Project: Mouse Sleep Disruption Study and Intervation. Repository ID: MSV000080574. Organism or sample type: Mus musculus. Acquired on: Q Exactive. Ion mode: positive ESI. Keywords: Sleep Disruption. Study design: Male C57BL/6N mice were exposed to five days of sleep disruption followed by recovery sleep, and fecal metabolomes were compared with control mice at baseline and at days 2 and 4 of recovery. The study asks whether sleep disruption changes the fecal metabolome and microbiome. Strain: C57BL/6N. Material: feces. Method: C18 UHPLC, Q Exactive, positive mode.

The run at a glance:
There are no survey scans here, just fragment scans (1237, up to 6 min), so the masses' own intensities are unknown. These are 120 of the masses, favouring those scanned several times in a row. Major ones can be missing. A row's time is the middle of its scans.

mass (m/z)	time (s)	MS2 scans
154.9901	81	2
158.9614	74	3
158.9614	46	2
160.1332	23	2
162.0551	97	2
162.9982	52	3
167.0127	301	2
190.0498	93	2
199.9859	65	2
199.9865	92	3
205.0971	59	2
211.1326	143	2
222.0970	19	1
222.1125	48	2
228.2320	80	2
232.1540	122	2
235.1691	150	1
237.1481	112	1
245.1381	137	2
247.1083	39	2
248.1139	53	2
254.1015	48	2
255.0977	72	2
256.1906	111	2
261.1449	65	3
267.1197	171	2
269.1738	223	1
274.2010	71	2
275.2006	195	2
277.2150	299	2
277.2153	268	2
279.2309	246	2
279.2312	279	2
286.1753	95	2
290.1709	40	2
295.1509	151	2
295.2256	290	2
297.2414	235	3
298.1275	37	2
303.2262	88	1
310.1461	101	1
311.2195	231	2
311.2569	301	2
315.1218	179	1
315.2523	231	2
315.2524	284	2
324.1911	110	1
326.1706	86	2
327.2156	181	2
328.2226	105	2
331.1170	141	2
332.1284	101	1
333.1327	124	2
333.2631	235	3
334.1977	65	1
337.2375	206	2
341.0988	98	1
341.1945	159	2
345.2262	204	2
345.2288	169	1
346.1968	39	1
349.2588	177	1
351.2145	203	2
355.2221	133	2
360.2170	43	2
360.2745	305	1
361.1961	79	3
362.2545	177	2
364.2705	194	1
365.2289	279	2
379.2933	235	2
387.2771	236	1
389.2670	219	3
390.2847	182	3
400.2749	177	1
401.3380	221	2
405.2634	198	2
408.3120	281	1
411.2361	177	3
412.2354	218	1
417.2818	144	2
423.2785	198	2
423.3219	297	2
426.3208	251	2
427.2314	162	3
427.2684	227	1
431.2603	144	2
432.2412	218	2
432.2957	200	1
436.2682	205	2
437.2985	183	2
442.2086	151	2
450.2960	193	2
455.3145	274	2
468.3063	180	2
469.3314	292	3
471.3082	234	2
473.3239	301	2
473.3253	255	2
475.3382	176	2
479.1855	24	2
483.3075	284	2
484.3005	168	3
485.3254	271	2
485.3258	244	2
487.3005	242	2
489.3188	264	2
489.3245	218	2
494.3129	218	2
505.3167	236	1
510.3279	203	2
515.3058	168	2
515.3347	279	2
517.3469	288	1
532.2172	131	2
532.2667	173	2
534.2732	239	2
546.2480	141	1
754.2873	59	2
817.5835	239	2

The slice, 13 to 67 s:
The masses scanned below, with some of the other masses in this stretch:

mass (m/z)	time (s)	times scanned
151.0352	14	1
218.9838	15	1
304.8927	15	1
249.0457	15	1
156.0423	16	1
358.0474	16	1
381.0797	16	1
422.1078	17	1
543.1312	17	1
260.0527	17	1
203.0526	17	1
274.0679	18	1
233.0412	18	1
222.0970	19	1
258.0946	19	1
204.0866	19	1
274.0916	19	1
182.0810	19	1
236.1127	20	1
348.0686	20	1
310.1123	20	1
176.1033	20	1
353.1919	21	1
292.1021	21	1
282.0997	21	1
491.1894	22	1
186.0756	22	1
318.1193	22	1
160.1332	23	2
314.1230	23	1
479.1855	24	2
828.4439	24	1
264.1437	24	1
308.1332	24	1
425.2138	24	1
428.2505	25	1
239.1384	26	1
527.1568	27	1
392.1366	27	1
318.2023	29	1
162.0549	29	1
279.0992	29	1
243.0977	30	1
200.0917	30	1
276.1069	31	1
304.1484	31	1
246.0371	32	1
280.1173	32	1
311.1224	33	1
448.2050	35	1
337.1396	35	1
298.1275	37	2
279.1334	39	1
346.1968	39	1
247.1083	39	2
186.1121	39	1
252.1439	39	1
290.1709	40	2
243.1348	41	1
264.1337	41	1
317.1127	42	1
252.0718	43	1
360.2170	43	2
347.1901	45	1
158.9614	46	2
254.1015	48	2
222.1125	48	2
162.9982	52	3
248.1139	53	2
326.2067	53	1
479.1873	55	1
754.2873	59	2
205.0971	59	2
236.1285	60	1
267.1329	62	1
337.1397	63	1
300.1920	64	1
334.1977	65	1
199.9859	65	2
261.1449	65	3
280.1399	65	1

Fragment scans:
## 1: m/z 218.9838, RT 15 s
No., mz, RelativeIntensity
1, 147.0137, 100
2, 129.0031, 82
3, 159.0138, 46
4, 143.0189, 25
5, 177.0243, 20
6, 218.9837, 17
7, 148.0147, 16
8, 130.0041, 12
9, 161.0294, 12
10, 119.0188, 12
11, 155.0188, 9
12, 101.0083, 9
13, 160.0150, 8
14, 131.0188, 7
Best ion formula, uncertain: C7H4N2NaO3S+. The call may need more than this one scan. Much of the strong signal is not assigned to this ion.

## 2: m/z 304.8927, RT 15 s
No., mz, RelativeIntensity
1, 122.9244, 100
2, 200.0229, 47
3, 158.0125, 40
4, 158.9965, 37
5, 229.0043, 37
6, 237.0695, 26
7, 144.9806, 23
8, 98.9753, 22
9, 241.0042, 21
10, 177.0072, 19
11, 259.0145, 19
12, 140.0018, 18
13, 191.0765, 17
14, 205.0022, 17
No formula scored well. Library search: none.

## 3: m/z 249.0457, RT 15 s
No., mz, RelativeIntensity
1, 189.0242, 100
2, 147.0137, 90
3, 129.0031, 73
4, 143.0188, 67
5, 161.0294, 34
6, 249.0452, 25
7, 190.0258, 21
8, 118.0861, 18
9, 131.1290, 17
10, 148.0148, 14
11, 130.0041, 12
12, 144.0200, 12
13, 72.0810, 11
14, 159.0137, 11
Precursor loses C2H4O2 to 189.0242. Candidate ion formulas, none certain: C12H7F2N2O2+ 0.59. If right, neutral C12H6F2N2O2, [M+H]+. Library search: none.

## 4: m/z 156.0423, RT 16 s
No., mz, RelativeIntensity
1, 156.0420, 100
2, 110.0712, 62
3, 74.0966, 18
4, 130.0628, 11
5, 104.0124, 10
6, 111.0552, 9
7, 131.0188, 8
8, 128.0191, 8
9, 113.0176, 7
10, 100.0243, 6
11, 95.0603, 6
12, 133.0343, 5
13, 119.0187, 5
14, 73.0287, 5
Small ions: 73.0287 C3H5O2+. No formula scored well. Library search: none.

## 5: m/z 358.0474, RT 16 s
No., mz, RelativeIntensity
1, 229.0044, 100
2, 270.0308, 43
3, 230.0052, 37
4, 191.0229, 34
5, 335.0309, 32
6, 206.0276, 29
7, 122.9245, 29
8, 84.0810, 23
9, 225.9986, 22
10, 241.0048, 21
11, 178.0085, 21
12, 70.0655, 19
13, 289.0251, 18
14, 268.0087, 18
Precursor loses C5H7NO3 to 229.0044. Small ions: 84.0810 C5H10N+, 70.0655 C4H8N+. No formula scored well. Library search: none.

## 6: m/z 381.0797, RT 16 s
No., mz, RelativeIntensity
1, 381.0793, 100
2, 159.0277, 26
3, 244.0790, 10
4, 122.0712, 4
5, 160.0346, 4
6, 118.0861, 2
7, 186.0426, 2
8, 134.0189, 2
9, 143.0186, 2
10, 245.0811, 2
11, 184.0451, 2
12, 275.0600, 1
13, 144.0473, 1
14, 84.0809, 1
Small ions: 118.0861 C5H12NO2+. Candidate ion formulas, none certain: C11H18N4O9P+ 0.16. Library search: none.

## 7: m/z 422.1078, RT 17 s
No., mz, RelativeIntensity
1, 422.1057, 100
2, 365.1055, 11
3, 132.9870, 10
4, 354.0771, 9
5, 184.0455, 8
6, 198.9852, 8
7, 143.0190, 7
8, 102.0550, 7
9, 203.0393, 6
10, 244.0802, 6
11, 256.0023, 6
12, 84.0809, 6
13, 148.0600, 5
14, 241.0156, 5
Small ions: 102.0550 C4H8NO2+, 84.0809 C5H10N+. No formula scored well. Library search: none.

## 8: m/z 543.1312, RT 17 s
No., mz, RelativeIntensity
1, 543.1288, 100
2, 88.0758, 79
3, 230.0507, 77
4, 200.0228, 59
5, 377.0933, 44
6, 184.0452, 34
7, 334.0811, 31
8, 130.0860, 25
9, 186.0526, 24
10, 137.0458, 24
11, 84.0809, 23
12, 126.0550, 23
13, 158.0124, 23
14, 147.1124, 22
Small ions: 147.1124 C6H15N2O2+, 88.0758 C4H10NO+, 84.0809 C5H10N+. Candidate ion formulas, none certain: C17H28N4O14P+ 0.08. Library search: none.

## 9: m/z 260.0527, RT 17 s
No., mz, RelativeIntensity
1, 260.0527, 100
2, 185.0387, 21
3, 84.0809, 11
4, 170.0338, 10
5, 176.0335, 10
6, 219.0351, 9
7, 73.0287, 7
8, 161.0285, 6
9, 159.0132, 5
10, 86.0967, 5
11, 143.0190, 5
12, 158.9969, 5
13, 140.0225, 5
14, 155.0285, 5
Small ions: 73.0287 C3H5O2+. No formula scored well. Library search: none.

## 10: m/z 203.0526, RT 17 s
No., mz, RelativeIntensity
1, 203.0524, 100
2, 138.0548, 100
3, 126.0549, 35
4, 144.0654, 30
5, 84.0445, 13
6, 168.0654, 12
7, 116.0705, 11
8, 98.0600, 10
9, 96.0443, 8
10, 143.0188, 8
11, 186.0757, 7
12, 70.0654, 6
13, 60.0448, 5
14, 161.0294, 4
Best ion formula, uncertain: C6H12NaO6+. This scan alone may not settle the call. Much of the strong signal is not assigned to this ion.

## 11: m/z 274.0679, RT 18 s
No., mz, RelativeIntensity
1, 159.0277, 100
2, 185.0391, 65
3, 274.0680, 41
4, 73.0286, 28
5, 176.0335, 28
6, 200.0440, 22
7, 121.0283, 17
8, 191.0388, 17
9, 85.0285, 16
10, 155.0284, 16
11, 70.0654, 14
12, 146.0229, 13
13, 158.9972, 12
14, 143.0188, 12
Small ions: 85.0285 C4H5O2+, 73.0286 C3H5O2+, 70.0654 C4H8N+. Candidate ion formulas, none certain: C12H11F3NO3+ 0.24. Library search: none.

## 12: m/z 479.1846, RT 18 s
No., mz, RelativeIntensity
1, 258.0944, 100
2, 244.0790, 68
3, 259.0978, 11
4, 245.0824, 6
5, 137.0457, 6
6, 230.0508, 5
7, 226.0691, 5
[M+H-H2O]+ of C19H32N2O13; a weak lead is (NAG)(NAM)-None, CC(=O)NC1C(OC2C(CO)OC(O)C(NC(C)=O)C2OC(C)C(=O)O)OC(CO)C(O)C1O or something close to it. This scan alone may not settle the call. Confidence 0.64.
Structure candidates, most likely first:
- (NAG)(NAM)-None, CC(=O)NC1C(OC2C(CO)OC(O)C(NC(C)=O)C2OC(C)C(=O)O)OC(CO)C(O)C1O as [M+H-H2O]+ (0.35)
- (NAG)(anNAM)-None, CC(=O)NC1C(OC2C3COC(O3)C(NC(C)=O)C2OC(C)C(=O)O)OC(CO)C(O)C1O as [M+H]+ (0.05)
- beta-MurNAc-(1->4)-GlcpNAc, CC(=O)NC1C(O)OC(CO)C(OC2OC(CO)C(O)C(OC(C)C(=O)O)C2NC(C)=O)C1O as [M+H-H2O]+ (0.05)
- other (0.55)
Assigned peaks:
- m/z 230.0508 C5H12NO9+
- m/z 226.0691 C10H12NO5+

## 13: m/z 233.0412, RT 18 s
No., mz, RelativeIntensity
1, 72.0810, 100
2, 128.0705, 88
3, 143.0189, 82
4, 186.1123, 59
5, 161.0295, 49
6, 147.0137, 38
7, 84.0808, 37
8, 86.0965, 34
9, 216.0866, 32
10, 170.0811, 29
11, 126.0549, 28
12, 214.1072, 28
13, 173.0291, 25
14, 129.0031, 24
No formula scored well. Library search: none.

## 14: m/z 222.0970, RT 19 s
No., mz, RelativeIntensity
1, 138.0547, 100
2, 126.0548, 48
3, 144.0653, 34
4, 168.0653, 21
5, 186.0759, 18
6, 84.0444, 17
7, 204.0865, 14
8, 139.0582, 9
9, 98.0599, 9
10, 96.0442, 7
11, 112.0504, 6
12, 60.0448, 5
Level 2: N-acetylglucosamine | C8H15NO6 | [M+H]+ | CC(=O)NC1C(O)OC(CO)C(O)C1O Could also be N-Acetyl-D-Mannosamine (CC(O)=NC(C=O)C(O)C(O)C(O)CO). Class: Organic oxygen compounds / Organooxygen compounds.
Assigned peaks:
- m/z 204.0865 C8H14NO5+ (loss of H2O)
- m/z 186.0759 C8H12NO4+ (loss of 2 H2O)
- m/z 168.0653 C8H10NO3+ (loss of 3 H2O)
- m/z 144.0653 C6H10NO3+ (loss of C2H6O3)
- m/z 138.0547 C7H8NO2+
- m/z 126.0548 C6H8NO2+
- m/z 98.0599 C5H8NO+ (loss of C3H8O5)
- m/z 96.0442 C5H6NO+
- m/z 84.0444 C4H6NO+ (loss of C4H10O5)
- m/z 60.0448 C2H6NO+ (loss of C6H10O5)

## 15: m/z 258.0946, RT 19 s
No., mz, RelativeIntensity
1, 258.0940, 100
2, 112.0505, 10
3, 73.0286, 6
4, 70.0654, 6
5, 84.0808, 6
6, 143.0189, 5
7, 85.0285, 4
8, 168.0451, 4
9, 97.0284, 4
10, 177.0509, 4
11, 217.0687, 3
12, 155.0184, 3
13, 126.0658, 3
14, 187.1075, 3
Best ion formula, uncertain: C9H17NNaO6+. Another ion of the same compound would help confirm this. Confidence 0.64.
Assigned peaks:
- m/z 258.0940 precursor
- m/z 217.0687 C7H14NaO6+ (loss of C2H3N)
- m/z 97.0284 C5H5O2+
- m/z 85.0285 C4H5O2+ (loss of C5H12NNaO4)
- m/z 84.0808 C5H10N+ (loss of C4H7NaO6)
- m/z 73.0286 C3H5O2+ (loss of C6H12NNaO4)
- m/z 70.0654 C4H8N+ (loss of C5H9NaO6)

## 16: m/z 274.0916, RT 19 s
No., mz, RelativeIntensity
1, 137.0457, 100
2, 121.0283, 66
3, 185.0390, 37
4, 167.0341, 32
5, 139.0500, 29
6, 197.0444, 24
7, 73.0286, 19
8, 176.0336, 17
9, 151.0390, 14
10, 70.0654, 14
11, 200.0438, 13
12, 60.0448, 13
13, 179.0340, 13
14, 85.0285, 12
Ion formula C11H16NO7+; adduct and structure open. Confidence 0.98.
Assigned peaks:
- m/z 197.0444 C9H9O5+ (loss of C2H7NO2)
- m/z 179.0340 C9H7O4+
- m/z 176.0336 C9H6NO3+
- m/z 167.0341 C8H7O4+ (loss of C3H9NO3)
- m/z 151.0390 C8H7O3+ (loss of C3H9NO4)
- m/z 121.0283 C7H5O2+ (loss of C4H11NO5)
- m/z 85.0285 C4H5O2+ (loss of C7H11NO5)
- m/z 73.0286 C3H5O2+
- m/z 70.0654 C4H8N+
- m/z 60.0448 C2H6NO+

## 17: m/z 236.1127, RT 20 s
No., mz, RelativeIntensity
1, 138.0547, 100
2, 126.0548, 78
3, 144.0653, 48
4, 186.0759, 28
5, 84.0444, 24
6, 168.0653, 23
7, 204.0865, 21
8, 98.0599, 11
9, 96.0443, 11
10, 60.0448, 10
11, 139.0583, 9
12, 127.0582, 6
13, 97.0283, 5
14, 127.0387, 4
Likely Methyl 2-acetamido-2-deoxy-glucopyranoside, COC1OC(CO)C(O)C(O)C1NC(C)=O or a close isomer (C9H17NO6, [M+H]+). Confidence 0.83. Likely class: Organooxygen compounds.
Structure candidates for C9H17NO6 [M+H]+, most likely first:
- Methyl 2-acetamido-2-deoxy-glucopyranoside, COC1OC(CO)C(O)C(O)C1NC(C)=O (0.29)
- COC1OC(CO)C(O)C(NC(C)=O)C1O (0.04)
- COC1OC(C(O)CO)C(O)C1NC(C)=O (0.03)
- other (0.64)
Assigned peaks:
- m/z 204.0865 C8H14NO5+ (loss of CH4O)
- m/z 186.0759 C8H12NO4+
- m/z 168.0653 C8H10NO3+
- m/z 144.0653 C6H10NO3+ (loss of C3H8O3)
- m/z 138.0547 C7H8NO2+
- m/z 127.0387 C6H7O3+
- m/z 126.0548 C6H8NO2+
- m/z 98.0599 C5H8NO+ (loss of C4H10O5)
- m/z 97.0283 C5H5O2+
- m/z 96.0443 C5H6NO+
- m/z 84.0444 C4H6NO+ (loss of C5H12O5)
- m/z 60.0448 C2H6NO+ (loss of C7H12O5)

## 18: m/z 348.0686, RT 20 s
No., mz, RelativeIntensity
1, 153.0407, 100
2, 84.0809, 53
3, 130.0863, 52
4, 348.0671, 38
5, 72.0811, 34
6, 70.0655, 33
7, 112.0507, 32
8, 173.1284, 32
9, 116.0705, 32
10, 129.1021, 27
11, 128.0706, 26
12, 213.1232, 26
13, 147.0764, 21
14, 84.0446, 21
Small ions: 116.0705 C5H10NO2+, 84.0809 C5H10N+, 84.0446 C4H6NO+, 72.0811 C4H10N+, 70.0655 C4H8N+. Candidate ion formulas, none certain: C12H18N3O5S2+ 0.17. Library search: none.

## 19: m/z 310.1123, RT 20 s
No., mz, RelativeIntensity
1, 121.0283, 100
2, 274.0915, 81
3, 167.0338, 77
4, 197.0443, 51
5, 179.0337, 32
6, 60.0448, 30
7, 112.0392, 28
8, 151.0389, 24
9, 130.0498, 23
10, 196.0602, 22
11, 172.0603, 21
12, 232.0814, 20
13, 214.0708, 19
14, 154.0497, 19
N-acetylneuraminate, C11H19NO9, [M+H]+, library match (level 2). SMILES CC(O)=NC1C(O)CC(O)(C(=O)O)OC1C(O)C(O)CO Ambiguous: Aceneuramic acid (CC(=O)NC(C(O)CC(=O)C(=O)O)C(O)C(O)C(O)CO) fits too. Compound class: Organooxygen compounds.
Assigned peaks:
- m/z 274.0915 C11H16NO7+ (loss of 2 H2O)
- m/z 232.0814 C9H14NO6+ (loss of C2H6O3)
- m/z 214.0708 C9H12NO5+
- m/z 197.0443 C9H9O5+
- m/z 196.0602 C9H10NO4+
- m/z 179.0337 C9H7O4+
- m/z 172.0603 C7H10NO4+ (loss of C4H10O5)
- m/z 167.0338 C8H7O4+
- m/z 154.0497 C7H8NO3+
- m/z 151.0389 C8H7O3+
- m/z 130.0498 C5H8NO3+ (loss of C6H12O6)
- m/z 121.0283 C7H5O2+
- m/z 112.0392 C5H6NO2+ (loss of C6H14O7)
- m/z 60.0448 C2H6NO+

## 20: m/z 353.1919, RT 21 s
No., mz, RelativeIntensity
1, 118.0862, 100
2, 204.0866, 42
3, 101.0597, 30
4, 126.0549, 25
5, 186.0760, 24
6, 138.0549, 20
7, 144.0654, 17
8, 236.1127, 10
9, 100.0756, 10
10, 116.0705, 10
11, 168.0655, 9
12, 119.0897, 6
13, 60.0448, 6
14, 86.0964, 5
Best ion formula, uncertain: C12H30N2NaO8+. Another ion of the same compound would help confirm this. Confidence 0.64.
Assigned peaks:
- m/z 236.1127 C9H18NO6+
- m/z 186.0760 C8H12NO4+
- m/z 168.0655 C8H10NO3+
- m/z 144.0654 C6H10NO3+
- m/z 138.0549 C7H8NO2+
- m/z 126.0549 C6H8NO2+
- m/z 118.0862 C5H12NO2+
- m/z 116.0705 C5H10NO2+
- m/z 101.0597 C5H9O2+
- m/z 100.0756 C5H10NO+
- m/z 86.0964 C5H12N+
- m/z 60.0448 C2H6NO+

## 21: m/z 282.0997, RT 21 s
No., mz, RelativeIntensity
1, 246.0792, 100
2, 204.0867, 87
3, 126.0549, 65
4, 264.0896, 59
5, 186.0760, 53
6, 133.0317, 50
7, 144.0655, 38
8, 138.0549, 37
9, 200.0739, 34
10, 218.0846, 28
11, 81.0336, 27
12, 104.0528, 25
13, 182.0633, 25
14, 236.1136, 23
Ion C10H20NO6S+, likely [M+H]+ of C10H19NO6S; structure open. This scan alone may not settle the call. Confidence 0.80.
Assigned peaks:
- m/z 264.0896 C10H18NO5S+ (loss of H2O)
- m/z 246.0792 C10H16NO4S+ (loss of 2 H2O)
- m/z 236.1136 C9H18NO6+ (loss of CH2S)
- m/z 218.0846 C9H16NO3S+ (loss of CH2O2 + H2O)
- m/z 204.0867 C8H14NO5+ (loss of C2H6OS)
- m/z 200.0739 C9H14NO2S+
- m/z 186.0760 C8H12NO4+
- m/z 182.0633 C9H12NOS+
- m/z 144.0655 C6H10NO3+ (loss of C4H10O3S)
- m/z 138.0549 C7H8NO2+
- m/z 133.0317 C5H9O2S+ (loss of C5H11NO4)
- m/z 126.0549 C6H8NO2+
- m/z 104.0528 C4H10NS+ (loss of C6H10O6)
- m/z 81.0336 C5H5O+

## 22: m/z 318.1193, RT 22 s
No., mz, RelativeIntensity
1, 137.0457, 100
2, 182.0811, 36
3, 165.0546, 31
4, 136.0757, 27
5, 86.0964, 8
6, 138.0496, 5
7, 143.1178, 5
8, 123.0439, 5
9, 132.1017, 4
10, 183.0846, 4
Small ions: 86.0964 C5H12N+. No formula scored well. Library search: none.

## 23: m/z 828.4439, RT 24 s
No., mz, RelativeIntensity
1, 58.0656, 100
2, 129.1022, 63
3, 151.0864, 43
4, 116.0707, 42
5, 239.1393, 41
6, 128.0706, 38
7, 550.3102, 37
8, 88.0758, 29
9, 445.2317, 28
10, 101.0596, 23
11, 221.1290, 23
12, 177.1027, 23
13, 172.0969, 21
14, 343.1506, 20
Best ion formula, uncertain: C48H58N7O6+. Confidence 0.66.
Assigned peaks:
- m/z 239.1393 C12H19N2O3+
- m/z 221.1290 C12H17N2O2+
- m/z 177.1027 C10H13N2O+
- m/z 172.0969 C8H14NO3+
- m/z 151.0864 C8H11N2O+
- m/z 129.1022 C6H13N2O+
- m/z 128.0706 C6H10NO2+
- m/z 116.0707 C5H10NO2+
- m/z 101.0596 C5H9O2+
- m/z 88.0758 C4H10NO+
- m/z 58.0656 C3H8N+

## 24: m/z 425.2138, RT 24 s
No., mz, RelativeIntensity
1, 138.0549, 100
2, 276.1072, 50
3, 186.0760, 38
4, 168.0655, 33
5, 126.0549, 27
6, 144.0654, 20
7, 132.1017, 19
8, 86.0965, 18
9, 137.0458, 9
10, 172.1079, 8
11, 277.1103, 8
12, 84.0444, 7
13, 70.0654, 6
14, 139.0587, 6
Small ions: 144.0654 C6H10NO3+, 86.0965 C5H12N+, 84.0444 C4H6NO+, 70.0654 C4H8N+. No formula scored well. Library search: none.

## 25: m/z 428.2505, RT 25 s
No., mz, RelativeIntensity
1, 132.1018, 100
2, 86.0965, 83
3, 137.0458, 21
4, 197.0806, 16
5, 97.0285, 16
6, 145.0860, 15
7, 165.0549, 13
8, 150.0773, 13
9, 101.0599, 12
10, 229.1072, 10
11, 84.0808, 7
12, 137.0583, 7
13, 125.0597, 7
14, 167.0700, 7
Best ion formula, uncertain: C19H34N5O6+. The call may need more than this one scan. Confidence 0.58.
Assigned peaks:
- m/z 167.0700 C9H11O3+
- m/z 165.0549 C9H9O3+
- m/z 145.0860 C7H13O3+
- m/z 137.0458 C5H5N4O+
- m/z 132.1018 C6H14NO2+
- m/z 125.0597 C7H9O2+
- m/z 101.0599 C5H9O2+
- m/z 97.0285 C5H5O2+
- m/z 86.0965 C5H12N+
- m/z 84.0808 C5H10N+

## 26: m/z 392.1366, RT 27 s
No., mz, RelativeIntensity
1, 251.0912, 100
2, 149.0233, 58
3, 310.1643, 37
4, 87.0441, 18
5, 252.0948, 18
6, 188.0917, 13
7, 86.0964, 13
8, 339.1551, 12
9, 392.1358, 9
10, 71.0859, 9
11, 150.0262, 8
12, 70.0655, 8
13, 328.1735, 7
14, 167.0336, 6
Small ions: 87.0441 C4H7O2+, 86.0964 C5H12N+, 71.0859 C5H11+, 70.0655 C4H8N+. No formula scored well. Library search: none.

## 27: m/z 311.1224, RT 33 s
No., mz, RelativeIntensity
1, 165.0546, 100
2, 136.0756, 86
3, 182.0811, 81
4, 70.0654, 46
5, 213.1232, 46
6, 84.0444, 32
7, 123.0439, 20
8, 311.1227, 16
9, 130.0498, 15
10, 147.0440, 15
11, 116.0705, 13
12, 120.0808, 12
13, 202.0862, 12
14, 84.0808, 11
Formula C14H18N2O6, ion [M+H]+. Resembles Glutamyltyrosine (NC(CCC(O)=NC(Cc1ccc(O)cc1)C(=O)O)C(=O)O) but not peak for peak; possibly an isomer. Could also be alpha-Glutamyl-Tyrosine (NC(CCC(=O)O)C(=O)NC(Cc1ccc(O)cc1)C(=O)O). Compound class: Carboxylic acids and derivatives.
Assigned peaks:
- m/z 311.1227 precursor
- m/z 202.0862 C12H12NO2+ (loss of C2H7NO4)
- m/z 182.0811 C9H12NO3+ (loss of C5H7NO3)
- m/z 165.0546 C9H9O3+ (loss of C5H10N2O3)
- m/z 147.0440 C9H7O2+ (loss of C5H12N2O4)
- m/z 136.0756 C8H10NO+ (loss of C6H9NO5)
- m/z 130.0498 C5H8NO3+ (loss of C9H11NO3)
- m/z 123.0439 C7H7O2+ (loss of C7H12N2O4)
- m/z 84.0444 C4H6NO+

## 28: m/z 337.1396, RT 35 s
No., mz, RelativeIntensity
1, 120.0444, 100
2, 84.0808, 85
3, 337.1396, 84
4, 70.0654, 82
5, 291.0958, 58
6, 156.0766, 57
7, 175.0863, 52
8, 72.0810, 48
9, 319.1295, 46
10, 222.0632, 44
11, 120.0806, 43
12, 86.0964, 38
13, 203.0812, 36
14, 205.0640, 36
Best ion formula, uncertain: C16H21N2O6+. Confidence 0.53.
Assigned peaks:
- m/z 337.1396 precursor
- m/z 319.1295 C16H19N2O5+ (loss of H2O)
- m/z 291.0958 C14H15N2O5+ (loss of C2H6O)
- m/z 205.0640 C15H9O+
- m/z 203.0812 C11H11N2O2+ (loss of C5H10O4)
- m/z 175.0863 C10H11N2O+ (loss of C6H10O5)
- m/z 120.0806 C8H10N+
- m/z 120.0444 C7H6NO+
- m/z 86.0964 C5H12N+
- m/z 84.0808 C5H10N+
- m/z 72.0810 C4H10N+
- m/z 70.0654 C4H8N+

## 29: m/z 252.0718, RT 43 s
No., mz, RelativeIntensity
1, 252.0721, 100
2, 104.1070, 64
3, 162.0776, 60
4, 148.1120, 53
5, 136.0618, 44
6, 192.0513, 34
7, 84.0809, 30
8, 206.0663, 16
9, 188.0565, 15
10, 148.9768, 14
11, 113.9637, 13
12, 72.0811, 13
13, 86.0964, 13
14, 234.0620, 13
Ion C9H10N5O4+, likely [M+H]+ of C9H9N5O4; structure open.

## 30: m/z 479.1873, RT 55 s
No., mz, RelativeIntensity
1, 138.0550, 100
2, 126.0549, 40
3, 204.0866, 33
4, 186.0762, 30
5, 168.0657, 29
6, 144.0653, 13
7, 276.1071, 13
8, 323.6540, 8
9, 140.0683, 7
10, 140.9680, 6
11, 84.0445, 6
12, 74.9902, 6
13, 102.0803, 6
Likely (NAG)(NAM)-None, CC(=O)NC1C(OC2C(CO)OC(O)C(NC(C)=O)C2OC(C)C(=O)O)OC(CO)C(O)C1O or a close isomer (C19H32N2O13, [M+H-H2O]+). Confidence 0.81. Likely class: Organooxygen compounds.
Structure candidates, most likely first:
- (NAG)(NAM)-None, CC(=O)NC1C(OC2C(CO)OC(O)C(NC(C)=O)C2OC(C)C(=O)O)OC(CO)C(O)C1O as [M+H-H2O]+ (0.48)
- (NAG)(anNAM)-None, CC(=O)NC1C(OC2C3COC(O3)C(NC(C)=O)C2OC(C)C(=O)O)OC(CO)C(O)C1O as [M+H]+ (0.07)
- beta-MurNAc-(1->4)-GlcpNAc, CC(=O)NC1C(O)OC(CO)C(OC2OC(CO)C(O)C(OC(C)C(=O)O)C2NC(C)=O)C1O as [M+H-H2O]+ (0.07)
- CC(=O)NC1C(OC(=O)C(C)OC2C(O)C(CO)OC(O)C2NC(C)=O)OC(CO)C(O)C1O as [M+H-H2O]+ (0.03)
- other (0.35)
Assigned peaks:
- m/z 276.1071 C11H18NO7+
- m/z 204.0866 C8H14NO5+
- m/z 186.0762 C8H12NO4+
- m/z 168.0657 C8H10NO3+
- m/z 144.0653 C6H10NO3+
- m/z 138.0550 C7H8NO2+
- m/z 126.0549 C6H8NO2+
- m/z 84.0445 C4H6NO+

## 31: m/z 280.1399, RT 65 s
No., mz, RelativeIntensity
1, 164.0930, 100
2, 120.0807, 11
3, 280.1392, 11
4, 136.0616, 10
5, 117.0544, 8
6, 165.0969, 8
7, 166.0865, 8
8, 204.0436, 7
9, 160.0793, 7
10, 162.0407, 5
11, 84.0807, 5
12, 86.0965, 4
Tentatively N6-Ethyl-deoxyadenosine, CCNc1ncnc2c1ncn2C1CC(O)C(CO)O1 (C12H17N5O3, [M+H]+). Confidence 0.58. Likely class: Purine nucleosides. This scan alone may not settle the call.
Structure candidates for C12H17N5O3 [M+H]+, most likely first:
- N6-Ethyl-deoxyadenosine, CCNc1ncnc2c1ncn2C1CC(O)C(CO)O1 (0.58)
- CN(C)c1ncnc2c1ncn2C1CC(O)C(CO)O1 (0.06)
- other (0.36)
Assigned peaks:
- m/z 280.1392 precursor
- m/z 166.0865 C9H12NO2+ (loss of C3H6N4O)
- m/z 164.0930 C7H10N5+ (loss of C5H8O3)
- m/z 162.0407 C6H4N5O+ (loss of C6H14O2)
- m/z 136.0616 C5H6N5+ (loss of C7H12O3)
- m/z 120.0807 C8H10N+ (loss of C4H8N4O3)
- m/z 117.0544 C5H9O3+ (loss of C7H9N5)
- m/z 86.0965 C5H12N+ (loss of C7H6N4O3)
- m/z 84.0807 C5H10N+ (loss of C7H8N4O3)

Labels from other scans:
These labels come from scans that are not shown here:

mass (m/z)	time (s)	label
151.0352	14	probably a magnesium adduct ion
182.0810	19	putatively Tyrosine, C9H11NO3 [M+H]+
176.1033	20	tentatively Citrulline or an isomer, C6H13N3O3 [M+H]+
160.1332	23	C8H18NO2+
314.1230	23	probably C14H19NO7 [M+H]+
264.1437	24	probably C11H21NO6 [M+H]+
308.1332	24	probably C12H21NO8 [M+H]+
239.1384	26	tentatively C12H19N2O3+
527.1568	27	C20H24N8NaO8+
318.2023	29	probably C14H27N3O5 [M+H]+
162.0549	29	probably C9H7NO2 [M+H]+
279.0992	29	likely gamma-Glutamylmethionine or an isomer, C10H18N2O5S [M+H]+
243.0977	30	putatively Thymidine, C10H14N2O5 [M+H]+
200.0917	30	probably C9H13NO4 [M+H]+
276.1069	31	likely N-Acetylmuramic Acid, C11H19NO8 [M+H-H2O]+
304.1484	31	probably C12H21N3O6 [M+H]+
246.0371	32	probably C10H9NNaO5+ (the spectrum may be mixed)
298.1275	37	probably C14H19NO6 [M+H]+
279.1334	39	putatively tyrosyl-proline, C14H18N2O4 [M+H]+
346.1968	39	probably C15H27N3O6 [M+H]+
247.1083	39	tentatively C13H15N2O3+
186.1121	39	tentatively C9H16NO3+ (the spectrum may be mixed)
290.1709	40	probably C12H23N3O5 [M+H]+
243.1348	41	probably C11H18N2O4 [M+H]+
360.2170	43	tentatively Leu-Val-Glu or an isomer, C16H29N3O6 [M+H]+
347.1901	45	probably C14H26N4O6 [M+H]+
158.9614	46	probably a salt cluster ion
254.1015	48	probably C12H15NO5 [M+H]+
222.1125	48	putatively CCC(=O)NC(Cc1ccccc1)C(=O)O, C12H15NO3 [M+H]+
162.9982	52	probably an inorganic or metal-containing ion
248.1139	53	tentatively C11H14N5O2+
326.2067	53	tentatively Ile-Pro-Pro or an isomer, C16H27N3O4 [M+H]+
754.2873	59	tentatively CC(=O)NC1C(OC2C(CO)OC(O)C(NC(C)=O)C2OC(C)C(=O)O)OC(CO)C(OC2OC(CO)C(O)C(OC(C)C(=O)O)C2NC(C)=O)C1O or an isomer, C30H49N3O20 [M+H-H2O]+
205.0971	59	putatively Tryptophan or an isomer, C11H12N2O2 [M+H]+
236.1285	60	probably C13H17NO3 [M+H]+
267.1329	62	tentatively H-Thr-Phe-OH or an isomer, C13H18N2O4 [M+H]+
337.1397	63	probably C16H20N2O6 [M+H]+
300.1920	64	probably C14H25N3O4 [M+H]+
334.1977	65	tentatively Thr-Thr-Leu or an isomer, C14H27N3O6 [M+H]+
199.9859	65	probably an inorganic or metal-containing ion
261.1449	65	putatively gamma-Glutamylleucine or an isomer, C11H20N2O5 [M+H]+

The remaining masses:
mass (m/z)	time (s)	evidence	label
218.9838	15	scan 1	tentatively C7H4N2NaO3S+ (the spectrum may be mixed)
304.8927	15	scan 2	no label
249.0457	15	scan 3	no label
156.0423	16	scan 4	no label
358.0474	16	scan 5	no label
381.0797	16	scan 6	no label
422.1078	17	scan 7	no label
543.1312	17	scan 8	no label
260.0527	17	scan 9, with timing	probably [M+K]+ of the molecule that gives 222.0970 (putatively N-acetylglucosamine or an isomer)
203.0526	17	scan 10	tentatively C6H12NaO6+ (the spectrum may be mixed)
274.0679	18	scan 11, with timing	probably [M+K]+ of the molecule that gives 236.1127 (likely Methyl 2-acetamido-2-deoxy-glucopyranoside or an isomer)
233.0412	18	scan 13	no label
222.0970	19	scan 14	putatively N-acetylglucosamine or an isomer, C8H15NO6 [M+H]+
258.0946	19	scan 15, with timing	probably [M+Na]+ of the molecule that gives 236.1127 (likely Methyl 2-acetamido-2-deoxy-glucopyranoside or an isomer)
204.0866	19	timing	probably [M+H-H2O]+ of the molecule that gives 222.0970 (putatively N-acetylglucosamine or an isomer)
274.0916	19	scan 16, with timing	probably [M+H-2H2O]+ of the molecule that gives 310.1123 (putatively N-acetylneuraminate or an isomer)
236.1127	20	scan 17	likely Methyl 2-acetamido-2-deoxy-glucopyranoside or an isomer, C9H17NO6 [M+H]+
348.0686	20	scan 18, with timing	probably [M+K]+ of the molecule that gives 310.1123 (putatively N-acetylneuraminate or an isomer)
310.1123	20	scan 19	putatively N-acetylneuraminate or an isomer, C11H19NO9 [M+H]+
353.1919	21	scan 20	tentatively C12H30N2NaO8+
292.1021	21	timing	probably [M+H-H2O]+ of the molecule that gives 310.1123 (putatively N-acetylneuraminate or an isomer)
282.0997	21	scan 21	probably C10H19NO6S [M+H]+
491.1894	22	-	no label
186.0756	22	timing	probably [M+H-2H2O]+ of the molecule that gives 222.0970 (putatively N-acetylglucosamine or an isomer)
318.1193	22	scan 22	no label
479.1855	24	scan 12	tentatively (NAG)(NAM)-None or an isomer, C19H32N2O13 [M+H-H2O]+
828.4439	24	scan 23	tentatively C48H58N7O6+
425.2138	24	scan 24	no label
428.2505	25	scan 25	tentatively C19H34N5O6+
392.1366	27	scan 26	no label
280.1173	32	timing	probably [M+H-H2O]+ of the molecule that gives 298.1275 (C14H19NO6)
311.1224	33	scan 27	tentatively Glutamyltyrosine or an isomer, C14H18N2O6 [M+H]+
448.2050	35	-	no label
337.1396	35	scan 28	tentatively C16H21N2O6+
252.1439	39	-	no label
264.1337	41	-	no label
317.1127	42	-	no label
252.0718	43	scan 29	probably C9H9N5O4 [M+H]+
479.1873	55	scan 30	likely (NAG)(NAM)-None or an isomer, C19H32N2O13 [M+H-H2O]+
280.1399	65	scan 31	tentatively N6-Ethyl-deoxyadenosine, C12H17N5O3 [M+H]+

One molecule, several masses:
- At 19 s, 4 masses probably come from one molecule, putatively N-acetylglucosamine or an isomer (C8H15NO6): 222.0970 [M+H]+, 260.0527 [M+K]+, 204.0866 [M+H-H2O]+ and 186.0756 [M+H-2H2O]+.
- At 20 s, 3 masses probably come from one molecule, likely Methyl 2-acetamido-2-deoxy-glucopyranoside or an isomer (C9H17NO6): 236.1127 [M+H]+, 258.0946 [M+Na]+ and 274.0679 [M+K]+.
- At 20 s, 4 masses probably come from one molecule, putatively N-acetylneuraminate or an isomer (C11H19NO9): 310.1123 [M+H]+, 348.0686 [M+K]+, 292.1021 [M+H-H2O]+ and 274.0916 [M+H-2H2O]+.
- At 37 s, 2 masses probably come from one molecule, C14H19NO6: 298.1275 [M+H]+ and 280.1173 [M+H-H2O]+.